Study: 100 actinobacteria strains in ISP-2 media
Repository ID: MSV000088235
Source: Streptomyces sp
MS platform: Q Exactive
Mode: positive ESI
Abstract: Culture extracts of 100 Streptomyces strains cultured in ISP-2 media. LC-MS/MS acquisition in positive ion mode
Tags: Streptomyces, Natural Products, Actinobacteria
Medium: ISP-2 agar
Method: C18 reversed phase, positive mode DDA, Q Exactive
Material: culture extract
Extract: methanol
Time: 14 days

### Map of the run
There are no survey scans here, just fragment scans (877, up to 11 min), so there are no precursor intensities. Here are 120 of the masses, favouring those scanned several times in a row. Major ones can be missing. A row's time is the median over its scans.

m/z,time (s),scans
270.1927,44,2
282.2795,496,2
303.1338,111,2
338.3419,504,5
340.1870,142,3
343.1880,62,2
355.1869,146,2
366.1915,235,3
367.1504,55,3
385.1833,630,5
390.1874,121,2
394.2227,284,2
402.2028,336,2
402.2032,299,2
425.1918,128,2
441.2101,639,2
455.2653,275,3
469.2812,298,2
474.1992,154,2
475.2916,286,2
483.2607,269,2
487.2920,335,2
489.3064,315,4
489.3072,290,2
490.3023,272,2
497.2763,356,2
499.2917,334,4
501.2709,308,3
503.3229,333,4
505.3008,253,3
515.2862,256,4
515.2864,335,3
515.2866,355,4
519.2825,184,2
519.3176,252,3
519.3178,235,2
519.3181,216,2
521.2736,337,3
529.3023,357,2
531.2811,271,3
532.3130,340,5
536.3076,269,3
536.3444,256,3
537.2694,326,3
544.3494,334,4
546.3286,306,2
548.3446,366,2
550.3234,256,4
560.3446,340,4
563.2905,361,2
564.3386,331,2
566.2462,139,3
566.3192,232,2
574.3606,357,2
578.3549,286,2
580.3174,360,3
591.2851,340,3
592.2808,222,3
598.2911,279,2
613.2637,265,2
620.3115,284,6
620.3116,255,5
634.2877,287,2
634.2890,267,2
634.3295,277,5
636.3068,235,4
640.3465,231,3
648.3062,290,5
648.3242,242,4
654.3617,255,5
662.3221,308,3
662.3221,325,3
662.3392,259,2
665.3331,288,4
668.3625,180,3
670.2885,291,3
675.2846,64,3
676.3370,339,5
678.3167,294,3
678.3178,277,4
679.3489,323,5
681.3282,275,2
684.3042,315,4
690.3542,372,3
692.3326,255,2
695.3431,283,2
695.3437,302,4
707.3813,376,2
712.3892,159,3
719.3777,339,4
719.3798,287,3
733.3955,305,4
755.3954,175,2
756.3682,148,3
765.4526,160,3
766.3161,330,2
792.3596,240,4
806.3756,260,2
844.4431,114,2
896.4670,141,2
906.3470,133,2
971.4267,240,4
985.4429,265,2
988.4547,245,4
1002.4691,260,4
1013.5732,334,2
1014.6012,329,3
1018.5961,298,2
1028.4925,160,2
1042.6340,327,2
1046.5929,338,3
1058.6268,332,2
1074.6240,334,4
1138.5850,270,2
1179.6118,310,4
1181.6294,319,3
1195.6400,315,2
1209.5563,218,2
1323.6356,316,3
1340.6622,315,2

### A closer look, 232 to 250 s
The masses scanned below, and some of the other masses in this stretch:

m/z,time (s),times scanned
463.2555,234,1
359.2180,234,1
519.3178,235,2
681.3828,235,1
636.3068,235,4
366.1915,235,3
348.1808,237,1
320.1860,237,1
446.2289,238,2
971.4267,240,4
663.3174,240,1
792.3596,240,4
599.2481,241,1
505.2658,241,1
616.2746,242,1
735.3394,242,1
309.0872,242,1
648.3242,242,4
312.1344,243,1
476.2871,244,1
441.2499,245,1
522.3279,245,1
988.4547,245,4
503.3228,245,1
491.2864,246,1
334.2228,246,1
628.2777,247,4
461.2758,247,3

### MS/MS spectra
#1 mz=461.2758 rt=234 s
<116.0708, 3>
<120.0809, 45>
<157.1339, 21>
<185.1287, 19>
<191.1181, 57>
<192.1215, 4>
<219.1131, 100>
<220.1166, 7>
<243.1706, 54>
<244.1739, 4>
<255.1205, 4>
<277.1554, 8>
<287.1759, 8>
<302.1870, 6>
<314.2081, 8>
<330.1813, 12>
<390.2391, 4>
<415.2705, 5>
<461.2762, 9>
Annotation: Ion C24H37N4O5+, likely [M+H]+ of C24H36N4O5; structure open.
Annotated peaks:
m/z 157.1339 C8H17N2O+
m/z 185.1287 C9H17N2O2+
m/z 191.1181 C11H15N2O+
m/z 219.1131 C12H15N2O2+
m/z 243.1706 C12H23N2O3+
m/z 277.1554 C15H21N2O3+ (C9H16N2O2 lost)
m/z 287.1759 C17H23N2O2+ (C7H14N2O3 lost)
m/z 302.1870 C17H24N3O2+ (C7H13NO3 lost)
m/z 314.2081 C15H28N3O4+ (C9H9NO lost)
m/z 330.1813 C18H24N3O3+ (C6H13NO2 lost)
m/z 390.2391 C21H32N3O4+ (C3H5NO lost)
m/z 415.2705 C23H35N4O3+ (CH2O2 lost)
m/z 461.2762 C24H37N4O5+ (precursor)

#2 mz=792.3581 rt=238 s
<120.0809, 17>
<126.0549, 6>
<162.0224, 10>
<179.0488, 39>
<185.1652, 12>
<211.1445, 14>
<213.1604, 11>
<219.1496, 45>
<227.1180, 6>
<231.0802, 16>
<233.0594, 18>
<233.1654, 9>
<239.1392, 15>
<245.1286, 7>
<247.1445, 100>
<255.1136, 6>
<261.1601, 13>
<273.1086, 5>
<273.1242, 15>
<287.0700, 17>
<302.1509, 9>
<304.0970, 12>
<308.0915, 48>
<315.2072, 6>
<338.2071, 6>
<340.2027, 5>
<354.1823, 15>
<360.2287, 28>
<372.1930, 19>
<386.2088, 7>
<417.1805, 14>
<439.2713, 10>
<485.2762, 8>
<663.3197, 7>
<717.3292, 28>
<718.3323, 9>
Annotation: Tentative composition C36H54N7O11S+. This scan alone may not settle the call.
Annotated peaks:
m/z 126.0549 C6H8NO2+
m/z 162.0224 C5H8NO3S+
m/z 185.1652 C10H21N2O+
m/z 211.1445 C11H19N2O2+
m/z 213.1604 C11H21N2O2+
m/z 219.1496 C13H19N2O+
m/z 233.1654 C14H21N2O+
m/z 239.1392 C12H19N2O3+
m/z 245.1286 C14H17N2O2+
m/z 247.1445 C14H19N2O2+
m/z 261.1601 C15H21N2O2+
m/z 315.2072 C19H27N2O2+
m/z 360.2287 C20H30N3O3+
m/z 717.3292 C34H49N6O9S+ (C2H5NO2 lost)

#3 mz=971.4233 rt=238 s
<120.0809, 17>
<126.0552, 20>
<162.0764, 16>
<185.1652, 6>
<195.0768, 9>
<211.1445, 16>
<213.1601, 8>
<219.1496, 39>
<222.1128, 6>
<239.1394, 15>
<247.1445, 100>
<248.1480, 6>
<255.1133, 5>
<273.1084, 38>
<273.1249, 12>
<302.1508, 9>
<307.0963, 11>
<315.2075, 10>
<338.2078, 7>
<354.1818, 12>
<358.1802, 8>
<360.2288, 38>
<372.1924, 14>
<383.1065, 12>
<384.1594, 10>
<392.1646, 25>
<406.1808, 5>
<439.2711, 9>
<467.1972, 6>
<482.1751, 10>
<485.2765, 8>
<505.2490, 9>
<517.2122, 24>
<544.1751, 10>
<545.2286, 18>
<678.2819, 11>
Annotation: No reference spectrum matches. Formula: undetermined. By mass alone: 126.0552 C6H8NO2+.

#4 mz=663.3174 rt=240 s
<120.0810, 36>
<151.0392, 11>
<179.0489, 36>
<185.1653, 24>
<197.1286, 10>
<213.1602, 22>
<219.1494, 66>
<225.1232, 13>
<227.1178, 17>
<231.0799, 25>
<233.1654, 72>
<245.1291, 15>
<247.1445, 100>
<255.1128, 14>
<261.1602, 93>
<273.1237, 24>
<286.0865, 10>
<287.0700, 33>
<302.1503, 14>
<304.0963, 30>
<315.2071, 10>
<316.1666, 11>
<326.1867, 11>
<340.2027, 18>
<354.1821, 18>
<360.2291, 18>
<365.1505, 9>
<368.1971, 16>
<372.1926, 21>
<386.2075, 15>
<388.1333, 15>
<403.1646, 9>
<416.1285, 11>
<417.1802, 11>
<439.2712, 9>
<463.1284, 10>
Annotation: Tentative composition C39H43N4O6+.
Annotated peaks:
m/z 151.0392 C8H7O3+
m/z 179.0489 C13H7O+
m/z 185.1653 C10H21N2O+
m/z 197.1286 C10H17N2O2+
m/z 213.1602 C11H21N2O2+
m/z 219.1494 C13H19N2O+
m/z 225.1232 C11H17N2O3+
m/z 227.1178 C14H15N2O+
m/z 231.0799 C17H11O+
m/z 233.1654 C14H21N2O+
m/z 245.1291 C14H17N2O2+
m/z 247.1445 C14H19N2O2+
m/z 255.1128 C15H15N2O2+
m/z 261.1602 C15H21N2O2+
m/z 273.1237 C15H17N2O3+
m/z 286.0865 C19H12NO2+
m/z 287.0700 C19H11O3+
m/z 302.1503 C16H20N3O3+
m/z 304.0963 C19H14NO3+
m/z 315.2071 C19H27N2O2+
m/z 316.1666 C17H22N3O3+
m/z 326.1867 C19H24N3O2+
m/z 340.2027 C20H26N3O2+
m/z 354.1821 C20H24N3O3+
m/z 360.2291 C20H30N3O3+
m/z 365.1505 C21H21N2O4+
m/z 368.1971 C21H26N3O3+
m/z 372.1926 C20H26N3O4+
m/z 386.2075 C21H28N3O4+
m/z 388.1333 C27H18NO2+
m/z 403.1646 C24H23N2O4+
m/z 416.1285 C28H18NO3+
m/z 417.1802 C25H25N2O4+
m/z 439.2712 C25H35N4O3+
m/z 463.1284 C28H19N2O5+

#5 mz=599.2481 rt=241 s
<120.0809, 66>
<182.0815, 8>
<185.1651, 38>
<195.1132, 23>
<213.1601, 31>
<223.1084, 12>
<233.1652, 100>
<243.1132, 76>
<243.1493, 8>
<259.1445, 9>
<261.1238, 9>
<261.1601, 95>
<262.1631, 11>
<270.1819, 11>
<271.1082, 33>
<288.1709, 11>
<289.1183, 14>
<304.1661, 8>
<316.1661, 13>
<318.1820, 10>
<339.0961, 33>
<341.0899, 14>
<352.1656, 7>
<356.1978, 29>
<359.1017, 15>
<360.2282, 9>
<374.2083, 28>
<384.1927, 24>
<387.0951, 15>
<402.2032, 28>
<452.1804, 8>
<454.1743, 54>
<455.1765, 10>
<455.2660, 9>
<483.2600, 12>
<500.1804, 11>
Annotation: Tentative composition C31H36N4NaO7+. This ion alone may not settle the call.
Annotated peaks:
m/z 182.0815 C9H12NO3+
m/z 185.1651 C10H21N2O+
m/z 195.1132 C10H15N2O2+
m/z 213.1601 C11H21N2O2+
m/z 233.1652 C14H21N2O+
m/z 243.1493 C15H19N2O+

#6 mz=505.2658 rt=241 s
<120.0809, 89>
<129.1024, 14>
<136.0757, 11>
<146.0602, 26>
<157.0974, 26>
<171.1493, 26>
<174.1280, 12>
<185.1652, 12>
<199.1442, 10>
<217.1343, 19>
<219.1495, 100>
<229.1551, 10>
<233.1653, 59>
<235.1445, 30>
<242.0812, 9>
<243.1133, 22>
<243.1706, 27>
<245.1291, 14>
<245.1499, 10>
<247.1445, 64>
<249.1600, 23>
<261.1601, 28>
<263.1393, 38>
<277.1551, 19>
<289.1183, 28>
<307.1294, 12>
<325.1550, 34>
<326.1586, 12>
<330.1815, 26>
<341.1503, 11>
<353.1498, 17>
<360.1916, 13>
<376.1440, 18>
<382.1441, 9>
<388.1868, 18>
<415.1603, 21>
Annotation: Ion C25H37N4O7+, likely [M+H]+ of C25H36N4O7; structure open. This scan alone may not settle the call.
Annotated peaks:
m/z 129.1024 C6H13N2O+
m/z 136.0757 C8H10NO+
m/z 146.0602 C9H8NO+
m/z 157.0974 C7H13N2O2+
m/z 171.1493 C9H19N2O+
m/z 174.1280 C12H16N+
m/z 185.1652 C10H21N2O+
m/z 199.1442 C10H19N2O2+
m/z 217.1343 C13H17N2O+
m/z 219.1495 C13H19N2O+
m/z 229.1551 C11H21N2O3+
m/z 233.1653 C14H21N2O+
m/z 235.1445 C13H19N2O2+
m/z 242.0812 C14H12NO3+
m/z 243.1133 C14H15N2O2+
m/z 243.1706 C12H23N2O3+
m/z 245.1291 C14H17N2O2+
m/z 245.1499 C11H21N2O4+
m/z 247.1445 C14H19N2O2+
m/z 249.1600 C14H21N2O2+
m/z 261.1601 C15H21N2O2+
m/z 263.1393 C14H19N2O3+
m/z 277.1551 C15H21N2O3+
m/z 289.1183 C15H17N2O4+
m/z 307.1294 C15H19N2O5+ (C10H18N2O2 lost)
m/z 325.1550 C19H21N2O3+ (C6H16N2O4 lost)
m/z 330.1815 C18H24N3O3+ (C7H13NO4 lost)
m/z 341.1503 C19H21N2O4+ (C6H16N2O3 lost)
m/z 360.1916 C19H26N3O4+ (C6H11NO3 lost)
m/z 388.1868 C20H26N3O5+ (C5H11NO2 lost)
m/z 415.1603 C22H25NO7+•

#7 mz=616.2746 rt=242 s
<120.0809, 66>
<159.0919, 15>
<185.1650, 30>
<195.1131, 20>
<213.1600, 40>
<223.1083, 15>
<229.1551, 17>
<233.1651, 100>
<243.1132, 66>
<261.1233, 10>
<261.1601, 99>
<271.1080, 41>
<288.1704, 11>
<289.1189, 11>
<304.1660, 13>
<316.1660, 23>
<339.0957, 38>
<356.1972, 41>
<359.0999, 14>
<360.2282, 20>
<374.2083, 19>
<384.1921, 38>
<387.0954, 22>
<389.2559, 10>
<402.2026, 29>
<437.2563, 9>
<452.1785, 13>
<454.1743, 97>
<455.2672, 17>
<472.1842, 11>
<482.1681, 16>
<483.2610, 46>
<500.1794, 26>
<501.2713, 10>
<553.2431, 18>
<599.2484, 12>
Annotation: Tentative composition C31H39N5NaO7+. This ion alone may not settle the call.
Annotated peaks:
m/z 159.0919 C10H11N2+
m/z 185.1650 C10H21N2O+
m/z 195.1131 C10H15N2O2+
m/z 213.1600 C11H21N2O2+
m/z 233.1651 C14H21N2O+
m/z 261.1233 C14H17N2O3+
m/z 288.1704 C16H22N3O2+
m/z 452.1785 C22H27N3NaO6+ (C9H12N2O lost)
m/z 553.2431 C30H34N4NaO5+ (CH5NO2 lost)
m/z 599.2484 C31H36N4NaO7+ (NH3 lost)

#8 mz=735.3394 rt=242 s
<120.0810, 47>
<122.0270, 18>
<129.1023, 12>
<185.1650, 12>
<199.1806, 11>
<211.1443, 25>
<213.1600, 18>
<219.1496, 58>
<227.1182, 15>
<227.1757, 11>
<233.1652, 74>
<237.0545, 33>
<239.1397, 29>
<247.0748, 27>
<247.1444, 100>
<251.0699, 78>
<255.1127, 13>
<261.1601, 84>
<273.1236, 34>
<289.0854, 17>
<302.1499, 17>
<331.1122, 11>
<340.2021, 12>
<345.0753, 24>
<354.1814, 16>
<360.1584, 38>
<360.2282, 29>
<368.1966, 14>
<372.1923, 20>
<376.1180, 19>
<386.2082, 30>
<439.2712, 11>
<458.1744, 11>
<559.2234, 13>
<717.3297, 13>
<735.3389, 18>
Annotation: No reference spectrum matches. Formula: undetermined. Losses from the precursor: H2O to 717.3297. By mass alone: 129.1023 C6H13N2O+.

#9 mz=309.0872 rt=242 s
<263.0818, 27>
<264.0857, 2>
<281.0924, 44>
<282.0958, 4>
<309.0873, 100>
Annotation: [M+H]+ of C17H12N2O4, probably Flazin, O=C(O)c1cc2c([nH]c3ccccc32)c(-c2ccc(CO)o2)n1.
Annotated peaks:
m/z 263.0818 C16H11N2O2+ (CH2O2 lost)
m/z 281.0924 C16H13N2O3+ (CO lost)
m/z 309.0873 C17H13N2O4+ (precursor)
Ranked candidates for C17H12N2O4 [M+H]+:
Flazin, O=C(O)c1cc2c([nH]c3ccccc32)c(-c2ccc(CO)o2)n1 (0.76)
none of these (0.24)

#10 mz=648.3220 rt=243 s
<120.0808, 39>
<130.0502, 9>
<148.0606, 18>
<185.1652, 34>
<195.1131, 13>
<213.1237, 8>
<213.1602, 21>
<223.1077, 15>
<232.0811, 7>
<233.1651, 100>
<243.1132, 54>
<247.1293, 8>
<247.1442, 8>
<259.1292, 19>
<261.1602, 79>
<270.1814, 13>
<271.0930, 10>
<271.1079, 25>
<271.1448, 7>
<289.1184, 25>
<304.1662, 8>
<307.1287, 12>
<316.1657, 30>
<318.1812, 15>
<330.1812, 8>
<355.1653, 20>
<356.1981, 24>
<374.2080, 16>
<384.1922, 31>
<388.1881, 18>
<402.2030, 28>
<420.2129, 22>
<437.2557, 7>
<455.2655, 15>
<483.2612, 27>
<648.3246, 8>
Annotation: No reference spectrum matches. Formula: undetermined. By mass alone: 130.0502 C5H8NO3+.

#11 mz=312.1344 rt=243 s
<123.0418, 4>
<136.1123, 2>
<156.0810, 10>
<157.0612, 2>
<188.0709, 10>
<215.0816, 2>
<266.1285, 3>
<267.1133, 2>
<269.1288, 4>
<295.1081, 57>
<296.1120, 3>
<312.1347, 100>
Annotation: Ion C17H18N3O3+, likely [M+H]+ of C17H17N3O3; structure open.
Annotated peaks:
m/z 156.0810 C11H10N+ (C6H8N2O3 lost)
m/z 188.0709 C11H10NO2+ (C6H8N2O lost)
m/z 266.1285 C16H16N3O+ (CH2O2 lost)
m/z 269.1288 C16H17N2O2+ (HNCO lost)
m/z 295.1081 C17H15N2O3+ (NH3 lost)
m/z 312.1347 C17H18N3O3+ (precursor)

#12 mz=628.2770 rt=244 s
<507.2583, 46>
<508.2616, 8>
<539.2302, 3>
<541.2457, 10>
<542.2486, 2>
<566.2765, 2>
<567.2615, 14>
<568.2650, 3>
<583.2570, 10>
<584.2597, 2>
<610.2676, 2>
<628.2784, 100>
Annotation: Tentative composition C34H38N5O7+. This scan alone may not settle the call.
Annotated peaks:
m/z 507.2583 C28H35N4O5+ (C6H3NO2 lost)
m/z 539.2302 C31H31N4O5+ (C3H7NO2 lost)
m/z 541.2457 C31H33N4O5+ (C3H5NO2 lost)
m/z 566.2765 C33H36N5O4+ (CH2O3 lost)
m/z 567.2615 C33H35N4O5+ (CH3NO2 lost)
m/z 583.2570 C33H35N4O6+ (CH3NO lost)
m/z 610.2676 C34H36N5O6+ (H2O lost)
m/z 628.2784 C34H38N5O7+ (precursor)
Ranked candidates for C34H37N5O7 [M+H]+:
NC(Cc1ccccc1)C(=O)NC(Cc1c[nH]c2ccccc12)C(=O)NC(Cc1ccccc1)C(=O)NC(CCC(=O)O)C(=O)O (in silico) (0.12)
none of these (0.88)

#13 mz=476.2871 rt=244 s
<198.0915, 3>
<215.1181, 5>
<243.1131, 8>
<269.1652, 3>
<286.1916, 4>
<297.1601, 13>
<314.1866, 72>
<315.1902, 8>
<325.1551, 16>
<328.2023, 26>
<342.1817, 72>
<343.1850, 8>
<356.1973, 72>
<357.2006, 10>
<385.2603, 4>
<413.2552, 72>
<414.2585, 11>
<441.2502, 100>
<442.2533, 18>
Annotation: Ion C24H38N5O5+, likely [M+NH4]+ of C24H34N4O5; structure open.
Annotated peaks:
m/z 215.1181 C13H15N2O+
m/z 243.1131 C14H15N2O2+
m/z 286.1916 C17H24N3O+ (C7H14N2O4 lost)
m/z 297.1601 C18H21N2O2+ (C6H17N3O3 lost)
m/z 314.1866 C18H24N3O2+ (C6H14N2O3 lost)
m/z 328.2023 C19H26N3O2+ (C5H12N2O3 lost)
m/z 342.1817 C19H24N3O3+ (C5H14N2O2 lost)
m/z 356.1973 C20H26N3O3+ (C4H12N2O2 lost)
m/z 385.2603 C22H33N4O2+ (C2H5NO3 lost)
m/z 413.2552 C23H33N4O3+ (CH5NO2 lost)
m/z 441.2502 C24H33N4O4+ (H2O + NH3 lost)

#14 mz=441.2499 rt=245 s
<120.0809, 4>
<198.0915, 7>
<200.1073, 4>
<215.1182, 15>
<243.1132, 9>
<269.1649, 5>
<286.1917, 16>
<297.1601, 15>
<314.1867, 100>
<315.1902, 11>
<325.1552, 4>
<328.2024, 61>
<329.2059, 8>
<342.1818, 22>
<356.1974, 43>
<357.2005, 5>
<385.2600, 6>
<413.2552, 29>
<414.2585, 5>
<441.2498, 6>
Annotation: Comes out with scan 13, and the two masses fit one molecule, C24H34N4O5, as [M+NH4]+ there and [M+H-H2O]+ here. That would make the ion C24H33N4O4+.
Annotated peaks:
m/z 198.0915 C13H12NO+
m/z 200.1073 C13H14NO+
m/z 215.1182 C13H15N2O+
m/z 243.1132 C14H15N2O2+ (C10H18N2O2 lost)
m/z 269.1649 C17H21N2O+ (C7H12N2O3 lost)
m/z 286.1917 C17H24N3O+ (C7H9NO3 lost)
m/z 297.1601 C18H21N2O2+ (C6H12N2O2 lost)
m/z 314.1867 C18H24N3O2+ (C6H9NO2 lost)
m/z 328.2024 C19H26N3O2+ (C5H7NO2 lost)
m/z 342.1818 C19H24N3O3+ (C5H9NO lost)
m/z 356.1974 C20H26N3O3+ (C4H7NO lost)
m/z 385.2600 C22H33N4O2+ (C2O2 lost)
m/z 413.2552 C23H33N4O3+ (CO lost)
m/z 441.2498 C24H33N4O4+ (precursor)

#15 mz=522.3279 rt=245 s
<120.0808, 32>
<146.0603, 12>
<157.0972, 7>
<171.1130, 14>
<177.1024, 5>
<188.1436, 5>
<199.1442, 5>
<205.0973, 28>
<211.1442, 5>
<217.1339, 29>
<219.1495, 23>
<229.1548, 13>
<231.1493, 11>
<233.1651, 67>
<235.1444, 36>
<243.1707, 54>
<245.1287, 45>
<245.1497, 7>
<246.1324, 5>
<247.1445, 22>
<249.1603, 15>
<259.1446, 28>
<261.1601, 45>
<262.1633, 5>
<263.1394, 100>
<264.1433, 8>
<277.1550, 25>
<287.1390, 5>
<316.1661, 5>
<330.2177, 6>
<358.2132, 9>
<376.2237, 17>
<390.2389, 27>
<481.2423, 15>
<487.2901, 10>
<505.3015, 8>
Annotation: Ion C26H44N5O6+, likely [M+NH4]+ of C26H40N4O6; structure open.
Annotated peaks:
m/z 146.0603 C9H8NO+
m/z 157.0972 C7H13N2O2+
m/z 171.1130 C8H15N2O2+
m/z 177.1024 C10H13N2O+
m/z 188.1436 C13H18N+
m/z 199.1442 C10H19N2O2+
m/z 205.0973 C11H13N2O2+
m/z 211.1442 C11H19N2O2+
m/z 217.1339 C13H17N2O+
m/z 219.1495 C13H19N2O+
m/z 229.1548 C11H21N2O3+
m/z 231.1493 C14H19N2O+
m/z 233.1651 C14H21N2O+
m/z 235.1444 C13H19N2O2+
m/z 243.1707 C12H23N2O3+
m/z 245.1287 C14H17N2O2+
m/z 245.1497 C11H21N2O4+
m/z 247.1445 C14H19N2O2+
m/z 249.1603 C14H21N2O2+
m/z 259.1446 C15H19N2O2+
m/z 261.1601 C15H21N2O2+
m/z 263.1394 C14H19N2O3+
m/z 277.1550 C15H21N2O3+
m/z 287.1390 C16H19N2O3+
m/z 316.1661 C17H22N3O3+
m/z 330.2177 C19H28N3O2+ (C7H16N2O4 lost)
m/z 358.2132 C20H28N3O3+ (C6H16N2O3 lost)
m/z 376.2237 C20H30N3O4+ (C6H14N2O2 lost)
m/z 390.2389 C21H32N3O4+ (C5H12N2O2 lost)
m/z 487.2901 C26H39N4O5+ (H2O + NH3 lost)
m/z 505.3015 C26H41N4O6+ (NH3 lost)

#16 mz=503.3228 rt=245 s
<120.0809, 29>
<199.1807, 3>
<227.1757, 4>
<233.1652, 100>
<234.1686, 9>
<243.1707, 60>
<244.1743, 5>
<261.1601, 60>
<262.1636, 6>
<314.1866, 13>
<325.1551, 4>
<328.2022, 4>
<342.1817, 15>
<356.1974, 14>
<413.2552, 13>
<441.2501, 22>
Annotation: Ion C27H43N4O5+, likely [M+H]+ of C27H42N4O5; structure open.
Annotated peaks:
m/z 233.1652 C14H21N2O+
m/z 243.1707 C12H23N2O3+
m/z 261.1601 C15H21N2O2+
m/z 314.1866 C18H24N3O2+ (C9H19NO3 lost)
m/z 342.1817 C19H24N3O3+ (C8H19NO2 lost)
m/z 356.1974 C20H26N3O3+ (C7H17NO2 lost)
m/z 413.2552 C23H33N4O3+ (C4H10O2 lost)
m/z 441.2501 C24H33N4O4+

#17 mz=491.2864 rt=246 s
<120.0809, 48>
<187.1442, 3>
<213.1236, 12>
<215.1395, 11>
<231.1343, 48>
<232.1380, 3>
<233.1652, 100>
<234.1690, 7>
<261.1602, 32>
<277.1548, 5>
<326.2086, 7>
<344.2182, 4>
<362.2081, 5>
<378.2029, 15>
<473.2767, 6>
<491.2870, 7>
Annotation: Ion C25H39N4O6+, likely [M+H]+ of C25H38N4O6; structure open.
Annotated peaks:
m/z 213.1236 C10H17N2O3+
m/z 215.1395 C10H19N2O3+
m/z 231.1343 C10H19N2O4+
m/z 233.1652 C14H21N2O+
m/z 261.1602 C15H21N2O2+
m/z 277.1548 C15H21N2O3+
m/z 326.2086 C16H28N3O4+ (C9H11NO2 lost)
m/z 344.2182 C16H30N3O5+ (C9H9NO lost)
m/z 362.2081 C19H28N3O4+ (C6H11NO2 lost)
m/z 378.2029 C19H28N3O5+ (C6H11NO lost)
m/z 473.2767 C25H37N4O5+ (H2O lost)
m/z 491.2870 C25H39N4O6+ (precursor)

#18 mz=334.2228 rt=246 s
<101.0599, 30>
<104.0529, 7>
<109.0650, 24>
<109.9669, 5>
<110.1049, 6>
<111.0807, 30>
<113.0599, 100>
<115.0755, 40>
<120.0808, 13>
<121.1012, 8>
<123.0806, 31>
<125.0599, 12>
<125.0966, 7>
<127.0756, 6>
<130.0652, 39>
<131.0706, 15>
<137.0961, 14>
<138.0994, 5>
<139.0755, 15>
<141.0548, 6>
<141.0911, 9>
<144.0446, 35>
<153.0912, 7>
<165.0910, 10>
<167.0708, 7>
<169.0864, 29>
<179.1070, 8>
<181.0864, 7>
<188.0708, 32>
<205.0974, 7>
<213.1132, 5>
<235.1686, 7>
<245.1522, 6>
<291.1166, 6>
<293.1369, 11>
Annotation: Composition C16H32NO6+; not identified further.
Annotated peaks:
m/z 101.0599 C5H9O2+
m/z 109.0650 C7H9O+
m/z 111.0807 C7H11O+
m/z 113.0599 C6H9O2+
m/z 115.0755 C6H11O2+
m/z 121.1012 C9H13+
m/z 123.0806 C8H11O+
m/z 125.0599 C7H9O2+
m/z 125.0966 C8H13O+
m/z 127.0756 C7H11O2+
m/z 137.0961 C9H13O+
m/z 139.0755 C8H11O2+
m/z 141.0548 C7H9O3+
m/z 141.0911 C8H13O2+ (C8H19NO4 lost)
m/z 153.0912 C9H13O2+
m/z 165.0910 C10H13O2+
m/z 167.0708 C9H11O3+
m/z 169.0864 C9H13O3+
m/z 179.1070 C11H15O2+
m/z 181.0864 C10H13O3+
m/z 235.1686 C15H23O2+

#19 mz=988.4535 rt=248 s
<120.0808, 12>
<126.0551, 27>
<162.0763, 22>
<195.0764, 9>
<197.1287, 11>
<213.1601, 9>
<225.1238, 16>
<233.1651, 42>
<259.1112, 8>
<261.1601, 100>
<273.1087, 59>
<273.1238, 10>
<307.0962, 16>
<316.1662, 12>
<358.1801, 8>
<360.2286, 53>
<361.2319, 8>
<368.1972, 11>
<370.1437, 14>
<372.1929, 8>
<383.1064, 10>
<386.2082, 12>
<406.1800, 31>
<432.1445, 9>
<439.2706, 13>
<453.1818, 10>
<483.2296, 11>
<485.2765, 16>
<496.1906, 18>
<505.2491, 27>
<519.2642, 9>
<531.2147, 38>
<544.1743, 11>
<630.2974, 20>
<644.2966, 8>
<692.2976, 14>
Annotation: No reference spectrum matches. Formula: undetermined. By mass alone: 126.0551 C6H8NO2+.

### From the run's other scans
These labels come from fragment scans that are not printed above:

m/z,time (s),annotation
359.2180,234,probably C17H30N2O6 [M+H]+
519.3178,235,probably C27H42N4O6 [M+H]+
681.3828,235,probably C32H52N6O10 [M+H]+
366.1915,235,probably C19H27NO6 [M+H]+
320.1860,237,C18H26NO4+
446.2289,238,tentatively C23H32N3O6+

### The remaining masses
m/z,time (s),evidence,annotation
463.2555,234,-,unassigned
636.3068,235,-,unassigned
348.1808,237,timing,probably [M+H-H2O]+ of the molecule that gives 366.1915 (C19H27NO6)
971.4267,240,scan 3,unassigned
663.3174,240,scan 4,tentatively C39H43N4O6+
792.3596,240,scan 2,tentatively C36H54N7O11S+
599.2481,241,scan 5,tentatively C31H36N4NaO7+
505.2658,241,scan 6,probably C25H36N4O7 [M+H]+
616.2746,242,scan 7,tentatively C31H39N5NaO7+
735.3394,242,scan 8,unassigned
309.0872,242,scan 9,"likely Flazin, C17H12N2O4 [M+H]+"
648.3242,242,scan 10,unassigned
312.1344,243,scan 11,probably C17H17N3O3 [M+H]+
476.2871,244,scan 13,probably C24H34N4O5 [M+NH4]+
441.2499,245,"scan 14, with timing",probably [M+H-H2O]+ of the molecule that gives 476.2871 (C24H34N4O5)
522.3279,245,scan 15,probably C26H40N4O6 [M+NH4]+
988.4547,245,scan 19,unassigned
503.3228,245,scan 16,probably C27H42N4O5 [M+H]+
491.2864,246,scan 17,probably C25H38N4O6 [M+H]+
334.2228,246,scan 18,C16H32NO6+
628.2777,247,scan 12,tentatively C34H38N5O7+
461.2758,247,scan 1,probably C24H36N4O5 [M+H]+

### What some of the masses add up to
- At 235 s, 2 masses probably come from one molecule, C19H27NO6: 366.1915 [M+H]+ and 348.1808 [M+H-H2O]+.
- At 244 s, 2 masses probably come from one molecule, C24H34N4O5: 476.2871 [M+NH4]+ and 441.2499 [M+H-H2O]+.